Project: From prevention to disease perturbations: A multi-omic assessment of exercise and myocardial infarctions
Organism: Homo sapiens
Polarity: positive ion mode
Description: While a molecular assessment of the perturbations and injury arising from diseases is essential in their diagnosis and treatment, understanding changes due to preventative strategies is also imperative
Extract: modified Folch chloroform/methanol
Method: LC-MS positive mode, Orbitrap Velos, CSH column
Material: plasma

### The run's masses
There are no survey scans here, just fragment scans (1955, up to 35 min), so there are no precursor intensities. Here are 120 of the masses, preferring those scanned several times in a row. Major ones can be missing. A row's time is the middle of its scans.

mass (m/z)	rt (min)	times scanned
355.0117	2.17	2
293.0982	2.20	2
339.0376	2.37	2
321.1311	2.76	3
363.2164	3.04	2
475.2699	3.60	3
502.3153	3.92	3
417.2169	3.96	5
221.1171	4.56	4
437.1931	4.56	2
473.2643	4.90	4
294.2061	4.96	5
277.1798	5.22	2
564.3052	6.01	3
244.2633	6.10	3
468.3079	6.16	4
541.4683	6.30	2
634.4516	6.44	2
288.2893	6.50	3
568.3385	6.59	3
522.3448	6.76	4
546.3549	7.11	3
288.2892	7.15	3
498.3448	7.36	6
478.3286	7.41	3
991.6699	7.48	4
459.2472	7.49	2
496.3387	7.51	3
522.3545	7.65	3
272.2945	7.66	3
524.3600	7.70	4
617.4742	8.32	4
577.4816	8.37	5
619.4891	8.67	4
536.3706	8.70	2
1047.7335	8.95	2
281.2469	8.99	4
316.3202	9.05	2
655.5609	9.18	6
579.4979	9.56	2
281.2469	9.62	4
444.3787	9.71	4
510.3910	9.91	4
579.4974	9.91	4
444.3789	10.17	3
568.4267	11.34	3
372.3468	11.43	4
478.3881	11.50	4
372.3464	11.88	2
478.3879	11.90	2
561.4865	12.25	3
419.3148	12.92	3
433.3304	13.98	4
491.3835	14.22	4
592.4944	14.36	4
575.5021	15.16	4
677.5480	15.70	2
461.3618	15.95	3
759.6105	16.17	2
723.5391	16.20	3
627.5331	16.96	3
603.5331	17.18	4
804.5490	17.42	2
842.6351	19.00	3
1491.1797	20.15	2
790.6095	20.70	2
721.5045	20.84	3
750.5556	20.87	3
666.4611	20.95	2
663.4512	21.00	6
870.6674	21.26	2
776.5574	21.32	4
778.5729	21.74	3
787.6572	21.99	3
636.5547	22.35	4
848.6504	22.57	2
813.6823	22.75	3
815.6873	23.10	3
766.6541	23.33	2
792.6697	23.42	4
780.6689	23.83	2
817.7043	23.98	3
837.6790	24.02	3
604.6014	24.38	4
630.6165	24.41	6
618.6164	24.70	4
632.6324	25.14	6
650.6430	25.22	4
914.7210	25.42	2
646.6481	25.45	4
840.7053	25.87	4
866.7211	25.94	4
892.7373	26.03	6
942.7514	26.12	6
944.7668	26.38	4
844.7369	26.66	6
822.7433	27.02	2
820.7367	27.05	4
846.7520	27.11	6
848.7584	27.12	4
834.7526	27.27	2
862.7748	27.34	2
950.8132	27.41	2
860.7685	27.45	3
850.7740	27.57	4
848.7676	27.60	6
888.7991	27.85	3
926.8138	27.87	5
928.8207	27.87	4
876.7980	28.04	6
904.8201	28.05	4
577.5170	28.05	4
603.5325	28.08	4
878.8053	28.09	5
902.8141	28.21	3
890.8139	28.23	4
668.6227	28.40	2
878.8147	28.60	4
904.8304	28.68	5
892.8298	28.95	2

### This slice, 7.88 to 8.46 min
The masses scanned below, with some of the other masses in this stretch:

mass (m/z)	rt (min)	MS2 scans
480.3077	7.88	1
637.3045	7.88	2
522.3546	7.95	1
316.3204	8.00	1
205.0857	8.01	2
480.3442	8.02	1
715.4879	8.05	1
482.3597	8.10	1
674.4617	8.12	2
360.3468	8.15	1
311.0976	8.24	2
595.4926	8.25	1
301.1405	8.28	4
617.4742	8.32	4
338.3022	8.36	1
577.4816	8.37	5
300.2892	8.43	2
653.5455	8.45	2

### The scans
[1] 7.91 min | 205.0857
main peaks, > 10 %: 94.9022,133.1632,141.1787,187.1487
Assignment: Best ion formula, uncertain: C12H13O3+. A better scan would help confirm this.

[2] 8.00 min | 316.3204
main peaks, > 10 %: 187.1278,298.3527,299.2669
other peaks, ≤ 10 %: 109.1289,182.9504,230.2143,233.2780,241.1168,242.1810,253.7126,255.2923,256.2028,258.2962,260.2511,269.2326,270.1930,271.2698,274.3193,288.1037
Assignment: Best ion formula, uncertain: C19H42NO2+. Some main peaks are unassigned, so the spectrum may be mixed.

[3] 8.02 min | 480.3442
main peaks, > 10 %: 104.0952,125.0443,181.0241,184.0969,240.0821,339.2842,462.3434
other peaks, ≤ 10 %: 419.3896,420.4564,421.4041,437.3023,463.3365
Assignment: Ion formula C24H51NO6P+; adduct and structure open. A better scan would help confirm this. Some main peaks are unassigned, so the spectrum may be mixed.

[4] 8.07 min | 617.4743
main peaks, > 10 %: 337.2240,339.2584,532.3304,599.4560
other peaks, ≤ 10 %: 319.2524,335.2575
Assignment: Best ion formula, uncertain: C36H66NaO6+. A better scan would help confirm this.

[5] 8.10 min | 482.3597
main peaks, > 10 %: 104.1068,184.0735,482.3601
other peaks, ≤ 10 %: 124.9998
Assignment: Likely the lipid LPC O-16:0 (C24H52NO6P, [M+H]+).
Peak assignments: 104.1068 C5H14NO+ | 124.9998 C2H6O4P+ | 184.0735 C5H15NO4P+ | 482.3601 C24H53NO6P+ precursor

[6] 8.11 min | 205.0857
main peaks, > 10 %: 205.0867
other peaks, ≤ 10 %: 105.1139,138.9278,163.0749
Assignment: Ion formula C12H13O3+; adduct and structure open. A better scan would help confirm this.

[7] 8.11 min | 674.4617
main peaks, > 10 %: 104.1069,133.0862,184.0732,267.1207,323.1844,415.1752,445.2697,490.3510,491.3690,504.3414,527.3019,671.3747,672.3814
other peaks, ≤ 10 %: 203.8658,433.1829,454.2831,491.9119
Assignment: Small ions: 133.0862 C6H13O3+, 104.1069 C5H14NO+. Possible markers: 104.1069 (choline).

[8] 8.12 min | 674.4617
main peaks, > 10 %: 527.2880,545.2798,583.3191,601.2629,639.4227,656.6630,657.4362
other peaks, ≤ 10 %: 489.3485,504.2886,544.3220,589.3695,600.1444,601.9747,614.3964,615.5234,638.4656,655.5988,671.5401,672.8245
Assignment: Best ion formula, uncertain: C39H64NO8+. Some main peaks are unassigned, so the spectrum may be mixed.

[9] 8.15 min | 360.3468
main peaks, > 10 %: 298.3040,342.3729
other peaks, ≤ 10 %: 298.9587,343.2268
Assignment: Ion formula C21H46NO3+; adduct and structure open. A better scan would help confirm this. Some main peaks are unassigned, so the spectrum may be mixed.

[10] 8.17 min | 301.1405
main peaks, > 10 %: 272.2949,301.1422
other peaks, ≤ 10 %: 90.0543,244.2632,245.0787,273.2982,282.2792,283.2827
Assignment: Best ion formula, uncertain: C16H22NaO4+. This ion alone may not settle the call.

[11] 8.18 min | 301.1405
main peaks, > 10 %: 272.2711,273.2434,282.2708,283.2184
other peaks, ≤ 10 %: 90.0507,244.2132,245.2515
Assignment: Best ion formula, uncertain: C16H22NaO4+. This ion alone may not settle the call. Some main peaks are unassigned, so the spectrum may be mixed.

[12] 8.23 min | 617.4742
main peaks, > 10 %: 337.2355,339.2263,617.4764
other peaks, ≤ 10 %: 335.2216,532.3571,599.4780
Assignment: Best ion formula, uncertain: C36H66NaO6+.
Peak assignments: 337.2355 C18H34NaO4+ | 617.4764 C36H66NaO6+ precursor

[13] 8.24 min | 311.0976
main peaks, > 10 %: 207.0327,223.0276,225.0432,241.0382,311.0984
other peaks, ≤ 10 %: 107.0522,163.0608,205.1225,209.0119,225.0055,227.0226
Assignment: Reads as siloxane background ion.

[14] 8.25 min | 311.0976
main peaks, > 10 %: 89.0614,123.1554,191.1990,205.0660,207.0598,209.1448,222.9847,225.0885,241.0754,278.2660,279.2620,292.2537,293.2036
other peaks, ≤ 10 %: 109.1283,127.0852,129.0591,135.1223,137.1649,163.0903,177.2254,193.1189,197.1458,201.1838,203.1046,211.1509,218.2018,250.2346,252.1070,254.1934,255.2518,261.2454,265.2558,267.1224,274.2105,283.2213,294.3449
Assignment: Reads as siloxane background ion. A better scan would help confirm this.

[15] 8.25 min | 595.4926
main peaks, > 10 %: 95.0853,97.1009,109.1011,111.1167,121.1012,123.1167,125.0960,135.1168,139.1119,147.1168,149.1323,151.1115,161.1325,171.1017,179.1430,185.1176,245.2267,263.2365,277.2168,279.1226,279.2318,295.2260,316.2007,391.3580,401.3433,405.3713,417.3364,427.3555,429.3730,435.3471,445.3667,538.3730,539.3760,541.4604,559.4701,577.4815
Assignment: Best ion formula, uncertain: C36H67O6+. This ion alone may not settle the call.
Peak assignments: 95.0853 C7H11+ | 97.1009 C7H13+ | 109.1011 C8H13+ | 111.1167 C8H15+ | 121.1012 C9H13+ | 123.1167 C9H15+ | 125.0960 C8H13O+ | 135.1168 C10H15+ | 139.1119 C9H15O+ | 147.1168 C11H15+ | 149.1323 C11H17+ | 151.1115 C10H15O+ | 161.1325 C12H17+ | 171.1017 C9H15O3+ | 179.1430 C12H19O+ | 185.1176 C10H17O3+ | 245.2267 C18H29+ | 263.2365 C18H31O+ | 277.2168 C18H29O2+ | 279.2318 C18H31O2+ | 295.2260 C18H31O3+ | 391.3580 C26H47O2+ | 405.3713 C27H49O2+ loss of C9H18O4 | 435.3471 C27H47O4+ loss of C9H20O2 | 541.4604 C36H61O3+ loss of 3 H2O | 559.4701 C36H63O4+ loss of 2 H2O | 577.4815 C36H65O5+ loss of H2O

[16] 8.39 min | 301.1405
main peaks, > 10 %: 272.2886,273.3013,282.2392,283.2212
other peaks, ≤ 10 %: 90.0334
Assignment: Best ion formula, uncertain: C16H22NaO4+. Some main peaks are unassigned, so the spectrum may be mixed.

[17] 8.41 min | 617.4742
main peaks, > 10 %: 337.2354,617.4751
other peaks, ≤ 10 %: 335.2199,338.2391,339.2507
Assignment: Best ion formula, uncertain: C36H66NaO6+.
Peak assignments: 335.2199 C18H32NaO4+ | 337.2354 C18H34NaO4+ | 339.2507 C18H36NaO4+ | 617.4751 C36H66NaO6+ precursor

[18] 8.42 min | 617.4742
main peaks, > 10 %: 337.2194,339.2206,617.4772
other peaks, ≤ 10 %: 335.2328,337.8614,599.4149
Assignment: Best ion formula, uncertain: C36H66NaO6+. A better scan would help confirm this.

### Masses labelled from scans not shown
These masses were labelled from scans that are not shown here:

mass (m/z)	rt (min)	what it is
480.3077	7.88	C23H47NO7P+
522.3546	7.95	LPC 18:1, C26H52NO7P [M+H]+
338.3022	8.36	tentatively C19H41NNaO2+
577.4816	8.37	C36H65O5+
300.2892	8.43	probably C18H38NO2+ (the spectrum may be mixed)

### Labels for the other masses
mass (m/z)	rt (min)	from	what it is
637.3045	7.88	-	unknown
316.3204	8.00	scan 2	tentatively C19H42NO2+ (the spectrum may be mixed)
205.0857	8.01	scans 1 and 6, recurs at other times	tentatively C12H13O3+ (perhaps background, or a peak's tail)
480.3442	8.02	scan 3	probably C24H51NO6P+ (the spectrum may be mixed)
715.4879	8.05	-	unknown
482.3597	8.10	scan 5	likely LPC O-16:0, C24H52NO6P [M+H]+
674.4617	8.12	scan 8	tentatively C39H64NO8+ (the spectrum may be mixed)
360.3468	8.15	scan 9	probably C21H46NO3+ (the spectrum may be mixed)
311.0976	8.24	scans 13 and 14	probably a siloxane background ion
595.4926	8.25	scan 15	tentatively C36H67O6+
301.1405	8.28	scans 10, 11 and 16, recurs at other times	tentatively C16H22NaO4+ (perhaps background, or a peak's tail)
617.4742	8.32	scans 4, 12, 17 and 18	tentatively C36H66NaO6+
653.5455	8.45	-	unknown